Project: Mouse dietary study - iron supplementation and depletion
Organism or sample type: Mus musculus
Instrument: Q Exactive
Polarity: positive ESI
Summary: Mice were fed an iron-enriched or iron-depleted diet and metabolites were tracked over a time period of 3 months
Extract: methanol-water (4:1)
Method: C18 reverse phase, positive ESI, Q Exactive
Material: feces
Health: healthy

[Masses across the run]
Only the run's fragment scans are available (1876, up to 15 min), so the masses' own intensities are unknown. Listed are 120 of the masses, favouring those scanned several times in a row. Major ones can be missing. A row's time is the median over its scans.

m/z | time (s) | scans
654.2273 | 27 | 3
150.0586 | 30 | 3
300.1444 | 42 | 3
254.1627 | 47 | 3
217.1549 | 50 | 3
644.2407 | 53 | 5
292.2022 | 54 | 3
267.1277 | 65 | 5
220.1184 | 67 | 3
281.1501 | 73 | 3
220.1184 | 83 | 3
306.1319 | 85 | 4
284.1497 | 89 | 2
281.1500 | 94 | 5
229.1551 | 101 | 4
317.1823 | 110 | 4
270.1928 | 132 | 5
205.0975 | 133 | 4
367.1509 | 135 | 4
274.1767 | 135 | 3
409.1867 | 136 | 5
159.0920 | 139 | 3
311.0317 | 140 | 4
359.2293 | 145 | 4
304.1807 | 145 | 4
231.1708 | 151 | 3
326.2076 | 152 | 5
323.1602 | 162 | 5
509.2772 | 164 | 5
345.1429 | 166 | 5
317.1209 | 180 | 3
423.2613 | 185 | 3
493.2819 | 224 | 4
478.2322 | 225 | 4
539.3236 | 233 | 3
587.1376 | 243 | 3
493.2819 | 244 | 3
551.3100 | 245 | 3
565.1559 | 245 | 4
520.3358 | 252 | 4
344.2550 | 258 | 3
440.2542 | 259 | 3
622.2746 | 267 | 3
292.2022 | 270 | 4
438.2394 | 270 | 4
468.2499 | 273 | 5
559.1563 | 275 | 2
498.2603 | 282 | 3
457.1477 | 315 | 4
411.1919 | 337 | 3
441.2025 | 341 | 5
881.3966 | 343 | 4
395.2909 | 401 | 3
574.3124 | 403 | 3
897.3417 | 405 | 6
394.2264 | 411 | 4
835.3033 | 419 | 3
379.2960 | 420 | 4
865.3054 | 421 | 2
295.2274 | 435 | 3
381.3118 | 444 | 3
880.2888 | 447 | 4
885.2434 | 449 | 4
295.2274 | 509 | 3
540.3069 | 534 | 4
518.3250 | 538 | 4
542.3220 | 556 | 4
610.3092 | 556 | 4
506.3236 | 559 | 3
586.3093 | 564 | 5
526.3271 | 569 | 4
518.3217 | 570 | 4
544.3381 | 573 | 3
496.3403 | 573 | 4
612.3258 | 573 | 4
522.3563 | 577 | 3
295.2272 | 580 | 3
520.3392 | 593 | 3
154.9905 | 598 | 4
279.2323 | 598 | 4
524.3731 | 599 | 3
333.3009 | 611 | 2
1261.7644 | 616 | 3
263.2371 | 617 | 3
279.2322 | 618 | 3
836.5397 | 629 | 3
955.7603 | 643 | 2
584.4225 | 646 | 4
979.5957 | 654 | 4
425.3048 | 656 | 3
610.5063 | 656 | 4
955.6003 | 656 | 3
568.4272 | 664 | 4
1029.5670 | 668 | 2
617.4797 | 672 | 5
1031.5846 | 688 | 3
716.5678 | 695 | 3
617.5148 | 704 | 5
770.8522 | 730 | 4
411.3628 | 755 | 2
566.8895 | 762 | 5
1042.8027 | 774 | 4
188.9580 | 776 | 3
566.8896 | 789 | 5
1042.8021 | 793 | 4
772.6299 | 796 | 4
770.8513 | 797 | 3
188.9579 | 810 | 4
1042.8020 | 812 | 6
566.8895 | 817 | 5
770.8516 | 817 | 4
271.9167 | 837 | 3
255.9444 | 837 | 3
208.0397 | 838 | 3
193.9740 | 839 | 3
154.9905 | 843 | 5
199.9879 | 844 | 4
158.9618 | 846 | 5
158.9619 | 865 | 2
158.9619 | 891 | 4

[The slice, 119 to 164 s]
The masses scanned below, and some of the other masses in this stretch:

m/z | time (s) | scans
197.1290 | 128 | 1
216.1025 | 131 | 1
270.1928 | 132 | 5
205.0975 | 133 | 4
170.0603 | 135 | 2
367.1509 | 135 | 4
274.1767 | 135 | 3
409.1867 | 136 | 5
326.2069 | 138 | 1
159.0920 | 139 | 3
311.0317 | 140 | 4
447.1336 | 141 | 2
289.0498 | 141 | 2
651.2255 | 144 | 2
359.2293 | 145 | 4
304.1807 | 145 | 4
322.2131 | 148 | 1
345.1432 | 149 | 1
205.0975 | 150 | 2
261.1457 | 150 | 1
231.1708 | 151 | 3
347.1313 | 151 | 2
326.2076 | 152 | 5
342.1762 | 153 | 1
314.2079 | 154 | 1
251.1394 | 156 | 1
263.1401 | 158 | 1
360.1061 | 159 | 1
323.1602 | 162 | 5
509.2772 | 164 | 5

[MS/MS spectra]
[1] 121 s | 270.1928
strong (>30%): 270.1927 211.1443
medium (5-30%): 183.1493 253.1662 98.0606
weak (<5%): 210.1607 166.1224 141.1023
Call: Tentatively cyclo(L-Leu-Arg), CC(C)CC1NC(=O)C(CCCNC(=N)N)NC1=O or a related isomer (C12H23N5O2, [M+H]+). Confidence 0.51. Class: Carboxylic acids and derivatives.
Fragment ions:
  m/z 270.1927 C12H24N5O2+ precursor
  m/z 253.1662 C12H21N4O2+ (NH3 lost)
  m/z 211.1443 C11H19N2O2+ (CH5N3 lost)
  m/z 210.1607 C11H20N3O+ (CH4N2O lost)
  m/z 183.1493 C10H19N2O+ (C2H5N3O lost)
  m/z 98.0606 C5H8NO+ (C7H16N4O lost)
Ranked candidates for C12H23N5O2 [M+H]+:
  cyclo(L-Leu-Arg), CC(C)CC1NC(=O)C(CCCNC(=N)N)NC1=O: 36%
  CCC(C)C1NC(=O)C(CCCNC(=N)N)NC1=O (in silico): 8%
  not listed: 56%

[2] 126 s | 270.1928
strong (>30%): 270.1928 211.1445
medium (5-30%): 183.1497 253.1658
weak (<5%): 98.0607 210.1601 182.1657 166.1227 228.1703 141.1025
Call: Tentatively cyclo(L-Leu-Arg), CC(C)CC1NC(=O)C(CCCNC(=N)N)NC1=O or a related isomer (C12H23N5O2, [M+H]+). Confidence 0.51. Class: Carboxylic acids and derivatives.
Fragment ions:
  m/z 270.1928 C12H24N5O2+ precursor
  m/z 253.1658 C12H21N4O2+ (NH3 lost)
  m/z 211.1445 C11H19N2O2+ (CH5N3 lost)
  m/z 210.1601 C11H20N3O+ (CH4N2O lost)
  m/z 183.1497 C10H19N2O+ (C2H5N3O lost)
  m/z 98.0607 C5H8NO+ (C7H16N4O lost)
Ranked candidates for C12H23N5O2 [M+H]+:
  cyclo(L-Leu-Arg), CC(C)CC1NC(=O)C(CCCNC(=N)N)NC1=O: 36%
  CCC(C)C1NC(=O)C(CCCNC(=N)N)NC1=O (in silico): 8%
  not listed: 56%

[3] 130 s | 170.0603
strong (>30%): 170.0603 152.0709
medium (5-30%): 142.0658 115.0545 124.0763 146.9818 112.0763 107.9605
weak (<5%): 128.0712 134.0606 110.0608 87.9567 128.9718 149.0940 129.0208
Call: Composition C11H8NO+; not identified further. This scan alone may not settle the call.

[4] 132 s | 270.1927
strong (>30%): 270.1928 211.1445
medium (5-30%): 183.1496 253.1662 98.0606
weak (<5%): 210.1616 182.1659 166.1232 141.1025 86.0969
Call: Tentatively cyclo(L-Leu-Arg), CC(C)CC1NC(=O)C(CCCNC(=N)N)NC1=O or a related isomer (C12H23N5O2, [M+H]+). Confidence 0.51. Class: Carboxylic acids and derivatives.
Fragment ions:
  m/z 270.1928 C12H24N5O2+ precursor
  m/z 253.1662 C12H21N4O2+ (NH3 lost)
  m/z 211.1445 C11H19N2O2+ (CH5N3 lost)
  m/z 210.1616 C11H20N3O+ (CH4N2O lost)
  m/z 183.1496 C10H19N2O+ (C2H5N3O lost)
  m/z 98.0606 C5H8NO+ (C7H16N4O lost)
Ranked candidates for C12H23N5O2 [M+H]+:
  cyclo(L-Leu-Arg), CC(C)CC1NC(=O)C(CCCNC(=N)N)NC1=O: 36%
  CCC(C)C1NC(=O)C(CCCNC(=N)N)NC1=O (in silico): 8%
  not listed: 56%

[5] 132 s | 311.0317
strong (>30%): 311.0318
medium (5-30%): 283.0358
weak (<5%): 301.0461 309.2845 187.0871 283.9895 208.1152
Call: Ranked ion formulas (unconfirmed): C16H11N2OS2+ 0.20. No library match.

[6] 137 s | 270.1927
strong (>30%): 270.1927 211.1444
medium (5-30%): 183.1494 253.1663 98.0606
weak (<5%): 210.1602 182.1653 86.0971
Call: Tentatively cyclo(L-Leu-Arg), CC(C)CC1NC(=O)C(CCCNC(=N)N)NC1=O or a related isomer (C12H23N5O2, [M+H]+). Confidence 0.51. Class: Carboxylic acids and derivatives.
Fragment ions:
  m/z 270.1927 C12H24N5O2+ precursor
  m/z 253.1663 C12H21N4O2+ (NH3 lost)
  m/z 211.1444 C11H19N2O2+ (CH5N3 lost)
  m/z 183.1494 C10H19N2O+ (C2H5N3O lost)
  m/z 98.0606 C5H8NO+ (C7H16N4O lost)
Ranked candidates for C12H23N5O2 [M+H]+:
  cyclo(L-Leu-Arg), CC(C)CC1NC(=O)C(CCCNC(=N)N)NC1=O: 36%
  CCC(C)C1NC(=O)C(CCCNC(=N)N)NC1=O (in silico): 8%
  not listed: 56%

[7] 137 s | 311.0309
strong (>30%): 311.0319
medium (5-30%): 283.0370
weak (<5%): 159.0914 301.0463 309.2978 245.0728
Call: Neutral losses: CO to 283.0370. Ranked ion formulas (unconfirmed): C16H11N2OS2+ 0.33. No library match.

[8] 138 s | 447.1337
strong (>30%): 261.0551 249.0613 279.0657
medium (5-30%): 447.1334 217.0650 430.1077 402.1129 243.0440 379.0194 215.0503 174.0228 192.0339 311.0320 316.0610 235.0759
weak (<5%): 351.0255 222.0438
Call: Neutral losses: NH3 to 430.1077, CH3NO to 402.1129. Ranked ion formulas (unconfirmed): C20H23N4O6S+ 0.85. Under C20H23N4O6S+: assigned product ions: 430.1077 C20H20N3O6S+, 402.1129 C19H20N3O5S+, 192.0339 C6H10NO4S+, 174.0228 C6H8NO3S+. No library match.

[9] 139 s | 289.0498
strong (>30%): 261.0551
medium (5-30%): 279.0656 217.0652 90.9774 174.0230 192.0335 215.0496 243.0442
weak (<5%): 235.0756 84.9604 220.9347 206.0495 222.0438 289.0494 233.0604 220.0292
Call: Neutral losses: CO to 261.0551. Ranked ion formulas (unconfirmed): C10H13N2O6S+ 0.54. If right, neutral C10H12N2O6S, [M+H]+. Under C10H13N2O6S+: peaks explained: 261.0551 C9H13N2O5S+, 243.0442 C9H11N2O4S+, 217.0652 C8H13N2O3S+, 215.0496 C8H11N2O3S+, 192.0335 C6H10NO4S+, 174.0230 C6H8NO3S+. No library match.

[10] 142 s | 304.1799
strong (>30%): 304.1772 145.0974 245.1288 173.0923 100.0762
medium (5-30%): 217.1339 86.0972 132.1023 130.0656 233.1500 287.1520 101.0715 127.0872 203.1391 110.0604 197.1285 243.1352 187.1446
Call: Ion formula probably C15H22N5O2+. Confidence 0.74.
Fragment ions:
  m/z 304.1772 C15H22N5O2+ precursor
  m/z 287.1520 C15H19N4O2+ (NH3 lost)
  m/z 245.1288 C14H17N2O2+ (CH5N3 lost)
  m/z 217.1339 C13H17N2O+ (C2H5N3O lost)
  m/z 197.1285 C10H17N2O2+ (C5H5N3 lost)
  m/z 187.1446 C9H19N2O2+ (C6H3N3 lost)
  m/z 145.0974 C6H13N2O2+ (C9H9N3 lost)
  m/z 132.1023 C6H14NO2+ (C9H8N4 lost)
  m/z 130.0656 C9H8N+ (C6H14N4O2 lost)
  m/z 127.0872 C6H11N2O+ (C9H11N3O lost)
  m/z 110.0604 C6H8NO+ (C9H14N4O lost)
  m/z 101.0715 C4H9N2O+
  m/z 100.0762 C5H10NO+
  m/z 86.0972 C5H12N+
Ranked candidates for C15H21N5O2 [M+H]+:
  N=C(N)NCCCC1NC(=O)C(Cc2ccccc2)NC1=O: 17%
  not listed: 83%

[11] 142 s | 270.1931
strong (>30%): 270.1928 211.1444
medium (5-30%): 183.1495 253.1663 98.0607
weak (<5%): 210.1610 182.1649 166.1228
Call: Tentatively cyclo(L-Leu-Arg), CC(C)CC1NC(=O)C(CCCNC(=N)N)NC1=O or a related isomer (C12H23N5O2, [M+H]+). Confidence 0.51. Class: Carboxylic acids and derivatives.
Fragment ions:
  m/z 270.1928 C12H24N5O2+ precursor
  m/z 253.1663 C12H21N4O2+ (NH3 lost)
  m/z 211.1444 C11H19N2O2+ (CH5N3 lost)
  m/z 183.1495 C10H19N2O+ (C2H5N3O lost)
  m/z 98.0607 C5H8NO+ (C7H16N4O lost)
Ranked candidates for C12H23N5O2 [M+H]+:
  cyclo(L-Leu-Arg), CC(C)CC1NC(=O)C(CCCNC(=N)N)NC1=O: 36%
  CCC(C)C1NC(=O)C(CCCNC(=N)N)NC1=O (in silico): 8%
  not listed: 56%

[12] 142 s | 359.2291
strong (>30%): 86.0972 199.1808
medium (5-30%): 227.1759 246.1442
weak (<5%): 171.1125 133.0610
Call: Tentatively Ile-Leu-Asn, CCC(C)C(N)C(=O)NC(CC(C)C)C(=O)NC(CC(N)=O)C(=O)O or a related isomer (C16H30N4O5, [M+H]+). Confidence 0.51. Class: Polypeptides.
Fragment ions:
  m/z 227.1759 C12H23N2O2+ (C4H8N2O3 lost)
  m/z 199.1808 C11H23N2O+ (C5H8N2O4 lost)
  m/z 171.1125 C8H15N2O2+ (C8H16N2O3 lost)
  m/z 86.0972 C5H12N+
Ranked candidates for C16H30N4O5 [M+H]+:
  Ile-Leu-Asn, CCC(C)C(N)C(=O)NC(CC(C)C)C(=O)NC(CC(N)=O)C(=O)O: 11%
  Leu-Leu-Asn, CC(C)CC(N)C(=O)NC(CC(C)C)C(=O)NC(CC(N)=O)C(=O)O: 6%
  Leu-Ile-Asn, CCC(C)C(NC(=O)C(N)CC(C)C)C(=O)NC(CC(N)=O)C(=O)O: 5%
  Ile-Ile-Asn, CCC(C)C(N)C(=O)NC(C(=O)NC(CC(N)=O)C(=O)O)C(C)CC: 5%
  not listed: 73%

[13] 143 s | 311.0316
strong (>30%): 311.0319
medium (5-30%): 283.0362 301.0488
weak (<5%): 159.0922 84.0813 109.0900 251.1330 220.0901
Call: Neutral losses: CO to 283.0362. Low-mass fragments fit 84.0813 C5H10N+. Formula: undetermined. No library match.

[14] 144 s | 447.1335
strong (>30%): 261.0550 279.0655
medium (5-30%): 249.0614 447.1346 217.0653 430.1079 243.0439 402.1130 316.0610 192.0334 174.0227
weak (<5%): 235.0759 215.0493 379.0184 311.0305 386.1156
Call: Neutral losses: NH3 to 430.1079. Ranked ion formulas (unconfirmed): C20H23N4O6S+ 0.67; C23H22F3N2O2S+ 0.33. Under C20H23N4O6S+: assigned ions: 430.1079 C20H20N3O6S+, 402.1130 C19H20N3O5S+, 192.0334 C6H10NO4S+, 174.0227 C6H8NO3S+. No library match.

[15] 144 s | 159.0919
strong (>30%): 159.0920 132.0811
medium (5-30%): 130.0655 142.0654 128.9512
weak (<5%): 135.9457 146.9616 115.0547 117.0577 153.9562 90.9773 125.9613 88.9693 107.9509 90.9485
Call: Ion C10H11N2+, likely [M+H]+ of C10H10N2; structure open. Confidence 0.80.
Fragment ions:
  m/z 159.0920 C10H11N2+ precursor
  m/z 142.0654 C10H8N+ (NH3 lost)
  m/z 132.0811 C9H10N+ (HCN lost)
  m/z 130.0655 C9H8N+ (CH3N lost)
  m/z 115.0547 C9H7+ (CH4N2 lost)
Ranked candidates for C10H10N2 [M+H]+:
  1,2,3,4-tetrahydropyrrolo[2,3-b]indole, c1ccc2c3c([nH]c2c1)NCC3: 15%
  not listed: 85%

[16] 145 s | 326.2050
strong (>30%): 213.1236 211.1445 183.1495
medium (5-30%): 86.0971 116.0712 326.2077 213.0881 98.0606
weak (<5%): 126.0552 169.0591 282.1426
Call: Low-mass fragments fit 116.0712 C5H10NO2+, 98.0606 C5H8NO+, 86.0971 C5H12N+. Often a marker: 86.0971 (leucine or isoleucine immonium); isomers are possible. Ranked ion formulas (unconfirmed): C14H29N3NaO4+ 0.10. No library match.

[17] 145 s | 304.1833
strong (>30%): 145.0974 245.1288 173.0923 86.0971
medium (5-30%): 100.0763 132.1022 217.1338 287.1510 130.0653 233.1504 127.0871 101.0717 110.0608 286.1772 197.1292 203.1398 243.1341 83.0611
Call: Low-mass fragments fit 132.1022 C6H14NO2+, 130.0653 C9H8N+, 101.0717 C4H9N2O+, 100.0763 C5H10NO+, 86.0971 C5H12N+, 83.0611 C4H7N2+. Often a marker: 86.0971 (leucine or isoleucine immonium); isomers are possible. Formula: undetermined. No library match.

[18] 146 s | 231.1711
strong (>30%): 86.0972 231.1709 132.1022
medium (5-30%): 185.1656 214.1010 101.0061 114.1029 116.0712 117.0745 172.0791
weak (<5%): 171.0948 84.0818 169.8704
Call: Ion C11H23N2O3+, likely [M+H]+ of C11H22N2O3; structure open. Confidence 0.96. Class: Carboxylic acids and derivatives.
Fragment ions:
  m/z 231.1709 C11H23N2O3+ precursor
  m/z 185.1656 C10H21N2O+ (CH2O2 lost)
  m/z 132.1022 C6H14NO2+ (C5H9NO lost)
  m/z 116.0712 C5H10NO2+ (C6H13NO lost)
  m/z 86.0972 C5H12N+ (C6H11NO3 lost)
  m/z 84.0818 C5H10N+ (C6H13NO3 lost)
Ranked candidates for C11H22N2O3 [M+H]+:
  Valylleucine, CC(C)CC(NC(=O)C(N)C(C)C)C(=O)O: 25%
  ValylIsoleucine, CCC(C)C(NC(=O)C(N)C(C)C)C(=O)O: 11%
  Leucylvaline, CC(C)CC(N)C(=O)NC(C(=O)O)C(C)C: 4%
  not listed: 60%

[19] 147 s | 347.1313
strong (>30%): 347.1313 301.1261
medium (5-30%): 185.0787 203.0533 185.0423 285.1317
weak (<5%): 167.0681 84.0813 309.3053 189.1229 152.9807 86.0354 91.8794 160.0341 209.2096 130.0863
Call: Ion C13H24NaO9+, likely [M+Na]+ of C13H24O9; structure open. Confidence 0.96.
Fragment ions:
  m/z 347.1313 C13H24NaO9+ precursor
  m/z 301.1261 C12H22NaO7+ (CH2O2 lost)
  m/z 285.1317 C12H22NaO6+ (CH2O3 lost)
  m/z 203.0533 C6H12NaO6+ (C7H12O3 lost)
  m/z 185.0787 C7H14NaO4+ (C6H10O5 lost)
  m/z 185.0423 C6H10NaO5+ (C7H14O4 lost)
  m/z 167.0681 C7H12NaO3+ (C6H12O6 lost)
Ranked candidates for C13H24O9 [M+Na]+:
  O=C(O)C(O)CCCCCOC1OC(CO)C(O)C(O)C1O (in silico): 11%
  not listed: 89%

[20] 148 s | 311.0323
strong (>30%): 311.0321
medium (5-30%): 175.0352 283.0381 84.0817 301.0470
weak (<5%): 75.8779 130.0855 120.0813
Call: Neutral losses: CO to 283.0381. Low-mass fragments fit 120.0813 C8H10N+, 84.0817 C5H10N+. Often a marker: 120.0813 (phenylalanine immonium), 84.0817 (lysine or pipecolate immonium); isomers are possible. Formula: undetermined. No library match.

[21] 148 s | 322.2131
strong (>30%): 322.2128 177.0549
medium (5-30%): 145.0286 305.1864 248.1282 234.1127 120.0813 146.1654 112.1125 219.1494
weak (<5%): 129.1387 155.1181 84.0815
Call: Ion C17H28N3O3+, likely [M+H]+ of C17H27N3O3; structure open. Confidence 0.97. Class: Phenols.
Fragment ions:
  m/z 322.2128 C17H28N3O3+ precursor
  m/z 305.1864 C17H25N2O3+ (NH3 lost)
  m/z 248.1282 C14H18NO3+ (C3H10N2 lost)
  m/z 234.1127 C13H16NO3+ (C4H12N2 lost)
  m/z 219.1494 C13H19N2O+ (C4H9NO2 lost)
  m/z 177.0549 C10H9O3+ (C7H19N3 lost)
  m/z 146.1654 C7H20N3+ (C10H8O3 lost)
  m/z 145.0286 C9H5O2+
  m/z 129.1387 C7H17N2+ (C10H11NO3 lost)
  m/z 120.0813 C8H10N+
  m/z 112.1125 C7H14N+

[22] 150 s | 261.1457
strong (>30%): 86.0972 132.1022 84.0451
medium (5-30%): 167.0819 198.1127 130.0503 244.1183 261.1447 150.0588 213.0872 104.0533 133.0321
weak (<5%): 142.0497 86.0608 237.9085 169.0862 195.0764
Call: C11H20N2O5, seen as [M+H]+. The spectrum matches gamma-Glutamylleucine, CC(C)CC(N=C(O)CCC(N)C(=O)O)C(=O)O (MSI level 2). Isomers are not excluded.
Fragment ions:
  m/z 261.1447 C11H21N2O5+ precursor
  m/z 244.1183 C11H18NO5+ (NH3 lost)
  m/z 198.1127 C10H16NO3+ (CH5NO2 lost)
  m/z 142.0497 C6H8NO3+ (C5H13NO2 lost)
  m/z 132.1022 C6H14NO2+ (C5H7NO3 lost)
  m/z 130.0503 C5H8NO3+ (C6H13NO2 lost)
  m/z 86.0972 C5H12N+ (C6H9NO5 lost)
  m/z 86.0608 C4H8NO+ (C7H13NO4 lost)
  m/z 84.0451 C4H6NO+ (C7H15NO4 lost)

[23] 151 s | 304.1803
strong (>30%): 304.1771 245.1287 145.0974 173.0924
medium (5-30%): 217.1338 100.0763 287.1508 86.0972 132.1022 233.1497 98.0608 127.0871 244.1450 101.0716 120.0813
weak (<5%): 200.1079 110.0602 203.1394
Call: Low-mass fragments fit 145.0974 C6H13N2O2+, 127.0871 C6H11N2O+, 120.0813 C8H10N+, 101.0716 C4H9N2O+, 100.0763 C5H10NO+, 98.0608 C5H8NO+, 86.0972 C5H12N+. Formula: undetermined. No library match.

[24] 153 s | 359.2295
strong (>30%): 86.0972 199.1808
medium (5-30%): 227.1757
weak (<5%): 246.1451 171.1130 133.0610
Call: Tentatively Ile-Leu-Asn, CCC(C)C(N)C(=O)NC(CC(C)C)C(=O)NC(CC(N)=O)C(=O)O or a related isomer (C16H30N4O5, [M+H]+). Confidence 0.51.
Fragment ions:
  m/z 246.1451 C10H20N3O4+ (C6H11NO lost)
  m/z 227.1757 C12H23N2O2+ (C4H8N2O3 lost)
  m/z 199.1808 C11H23N2O+ (C5H8N2O4 lost)
  m/z 86.0972 C5H12N+
Ranked candidates for C16H30N4O5 [M+H]+:
  Ile-Leu-Asn, CCC(C)C(N)C(=O)NC(CC(C)C)C(=O)NC(CC(N)=O)C(=O)O: 11%
  Leu-Leu-Asn, CC(C)CC(N)C(=O)NC(CC(C)C)C(=O)NC(CC(N)=O)C(=O)O: 6%
  Leu-Ile-Asn, CCC(C)C(NC(=O)C(N)CC(C)C)C(=O)NC(CC(N)=O)C(=O)O: 5%
  Ile-Ile-Asn, CCC(C)C(N)C(=O)NC(C(=O)NC(CC(N)=O)C(=O)O)C(C)CC: 5%
  not listed: 73%

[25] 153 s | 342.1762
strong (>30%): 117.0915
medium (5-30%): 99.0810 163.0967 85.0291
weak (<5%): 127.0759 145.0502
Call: Elutes with scan 19, and together they fit one molecule, C13H24O9, as [M+Na]+ there and [M+NH4]+ here. The ion is then C13H28NO9+.
Fragment ions:
  m/z 163.0967 C7H15O4+ (C6H13NO5 lost)
  m/z 127.0759 C7H11O2+
  m/z 117.0915 C6H13O2+
  m/z 99.0810 C6H11O+
  m/z 85.0291 C4H5O2+

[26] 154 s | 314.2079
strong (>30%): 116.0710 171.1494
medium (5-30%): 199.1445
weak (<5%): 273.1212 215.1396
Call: Tentatively Val-Val-Pro, CC(C)C(N)C(=O)NC(C(=O)N1CCCC1C(=O)O)C(C)C or a related isomer (C15H27N3O4, [M+H]+). Confidence 0.68. Class: Carboxylic acids and derivatives.
Fragment ions:
  m/z 199.1445 C10H19N2O2+ (C5H9NO2 lost)
  m/z 171.1494 C9H19N2O+ (C6H9NO3 lost)
  m/z 116.0710 C5H10NO2+ (C10H18N2O2 lost)

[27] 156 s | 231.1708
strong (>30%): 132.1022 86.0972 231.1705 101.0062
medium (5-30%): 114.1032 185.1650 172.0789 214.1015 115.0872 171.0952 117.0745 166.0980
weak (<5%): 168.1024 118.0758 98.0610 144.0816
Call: Ion C11H23N2O3+, likely [M+H]+ of C11H22N2O3; structure open. Confidence 0.94. Class: Carboxylic acids and derivatives.
Fragment ions:
  m/z 231.1705 C11H23N2O3+ precursor
  m/z 185.1650 C10H21N2O+ (CH2O2 lost)
  m/z 168.1024 C9H14NO2+
  m/z 132.1022 C6H14NO2+ (C5H9NO lost)
  m/z 115.0872 C5H11N2O+ (C6H12O2 lost)
  m/z 86.0972 C5H12N+ (C6H11NO3 lost)
Ranked candidates for C11H22N2O3 [M+H]+:
  Valylleucine, CC(C)CC(NC(=O)C(N)C(C)C)C(=O)O: 24%
  ValylIsoleucine, CCC(C)C(NC(=O)C(N)C(C)C)C(=O)O: 17%
  not listed: 59%

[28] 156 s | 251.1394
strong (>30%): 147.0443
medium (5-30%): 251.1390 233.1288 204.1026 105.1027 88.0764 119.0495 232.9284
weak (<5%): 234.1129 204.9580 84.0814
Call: Ion C13H19N2O3+, likely [M+H]+ of C13H18N2O3; structure open. Confidence 0.97. Class: Cinnamic acids and derivatives.
Fragment ions:
  m/z 251.1390 C13H19N2O3+ precursor
  m/z 233.1288 C13H17N2O2+ (H2O lost)
  m/z 204.1026 C12H14NO2+ (CH5NO lost)
  m/z 147.0443 C9H7O2+ (C4H12N2O lost)
  m/z 119.0495 C8H7O+ (C5H12N2O2 lost)
  m/z 105.1027 C4H13N2O+ (C9H6O2 lost)
  m/z 88.0764 C4H10NO+ (C9H9NO2 lost)
Ranked candidates for C13H18N2O3 [M+H]+:
  1-Coumaroyl-2-hydroxyputrescine, NCCC(O)CNC(=O)C=Cc1ccc(O)cc1: 33%
  not listed: 67%

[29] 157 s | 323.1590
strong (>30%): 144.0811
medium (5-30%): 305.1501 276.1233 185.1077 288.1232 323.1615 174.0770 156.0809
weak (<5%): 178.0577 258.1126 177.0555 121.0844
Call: Ion C16H23N2O5+, likely [M+H]+ of C16H22N2O5; structure open. Confidence 0.97.
Fragment ions:
  m/z 323.1615 C16H23N2O5+ precursor
  m/z 305.1501 C16H21N2O4+ (H2O lost)
  m/z 288.1232 C16H18NO4+ (H2O + NH3 lost)
  m/z 276.1233 C15H18NO4+ (CH5NO lost)
  m/z 258.1126 C15H16NO3+
  m/z 185.1077 C12H13N2+ (C4H10O5 lost)
  m/z 174.0770 C7H12NO4+ (C9H11NO lost)
  m/z 156.0809 C11H10N+ (C5H13NO5 lost)
  m/z 144.0811 C10H10N+ (C6H13NO5 lost)
Ranked candidates for C16H22N2O5 [M+H]+:
  OCC1OC(O)C(NCCc2c[nH]c3ccccc23)C(O)C1O (in silico): 7%
  NCCc1cn(C2OC(CO)C(O)C(O)C2O)c2ccccc12: 6%
  OCC1OC(NCCc2c[nH]c3ccccc23)C(O)C(O)C1O (in silico): 3%
  not listed: 84%

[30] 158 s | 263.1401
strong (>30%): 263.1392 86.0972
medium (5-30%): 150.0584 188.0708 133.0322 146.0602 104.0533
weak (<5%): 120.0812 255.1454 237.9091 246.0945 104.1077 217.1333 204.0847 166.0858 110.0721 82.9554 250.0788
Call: Ranked ion formulas (unconfirmed): C14H19N2O3+ 0.55. Under C14H19N2O3+: assigned ions: 217.1333 C13H17N2O+, 188.0708 C11H10NO2+, 146.0602 C9H8NO+, 120.0812 C8H10N+, 104.1077 C5H14NO+, 86.0972 C5H12N+. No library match.

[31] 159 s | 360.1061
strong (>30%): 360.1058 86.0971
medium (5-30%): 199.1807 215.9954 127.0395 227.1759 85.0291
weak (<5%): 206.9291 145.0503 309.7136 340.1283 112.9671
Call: Low-mass fragments fit 127.0395 C6H7O3+, 86.0971 C5H12N+, 85.0291 C4H5O2+. Often a marker: 86.0971 (leucine or isoleucine immonium); isomers are possible. Formula: undetermined. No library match.

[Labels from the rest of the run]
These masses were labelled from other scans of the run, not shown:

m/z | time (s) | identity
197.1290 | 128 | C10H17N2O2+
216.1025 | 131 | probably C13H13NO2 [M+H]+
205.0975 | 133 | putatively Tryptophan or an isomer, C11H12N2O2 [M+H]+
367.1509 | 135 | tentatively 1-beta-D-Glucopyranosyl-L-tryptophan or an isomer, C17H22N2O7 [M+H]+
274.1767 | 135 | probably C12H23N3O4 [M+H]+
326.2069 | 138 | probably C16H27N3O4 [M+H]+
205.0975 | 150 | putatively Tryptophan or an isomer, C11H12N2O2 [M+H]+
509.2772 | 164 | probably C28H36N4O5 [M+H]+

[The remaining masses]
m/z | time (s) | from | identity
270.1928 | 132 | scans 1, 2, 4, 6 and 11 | tentatively cyclo(L-Leu-Arg) or an isomer, C12H23N5O2 [M+H]+
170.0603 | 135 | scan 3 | probably C11H8NO+
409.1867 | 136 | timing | probably [2M+H]+ of the molecule that gives 205.0975 (putatively Tryptophan or an isomer)
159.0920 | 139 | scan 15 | probably C10H10N2 [M+H]+
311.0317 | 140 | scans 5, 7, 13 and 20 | unlabelled
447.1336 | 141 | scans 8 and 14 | unlabelled
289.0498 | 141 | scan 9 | unlabelled
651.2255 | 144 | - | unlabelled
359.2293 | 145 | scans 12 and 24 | tentatively Ile-Leu-Asn or an isomer, C16H30N4O5 [M+H]+
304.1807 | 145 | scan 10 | tentatively C15H22N5O2+
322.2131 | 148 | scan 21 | probably C17H27N3O3 [M+H]+
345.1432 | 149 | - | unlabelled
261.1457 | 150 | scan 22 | putatively gamma-Glutamylleucine or an isomer, C11H20N2O5 [M+H]+
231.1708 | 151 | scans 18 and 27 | probably C11H22N2O3 [M+H]+
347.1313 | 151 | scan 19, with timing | probably [M+Na]+ of the molecule that gives 342.1762 (C13H24O9)
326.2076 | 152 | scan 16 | unlabelled
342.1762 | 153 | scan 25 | probably C13H24O9 [M+NH4]+
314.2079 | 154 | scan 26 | tentatively Val-Val-Pro or an isomer, C15H27N3O4 [M+H]+
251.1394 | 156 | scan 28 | probably C13H18N2O3 [M+H]+
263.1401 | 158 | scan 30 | unlabelled
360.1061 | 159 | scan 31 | unlabelled
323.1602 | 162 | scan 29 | probably C16H22N2O5 [M+H]+

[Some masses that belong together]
- At 133 s, 2 masses probably come from one molecule, putatively Tryptophan or an isomer (C11H12N2O2): 205.0975 [M+H]+ and 409.1867 [2M+H]+.
- At 153 s, 2 masses probably come from one molecule, C13H24O9: 342.1762 [M+NH4]+ and 347.1313 [M+Na]+.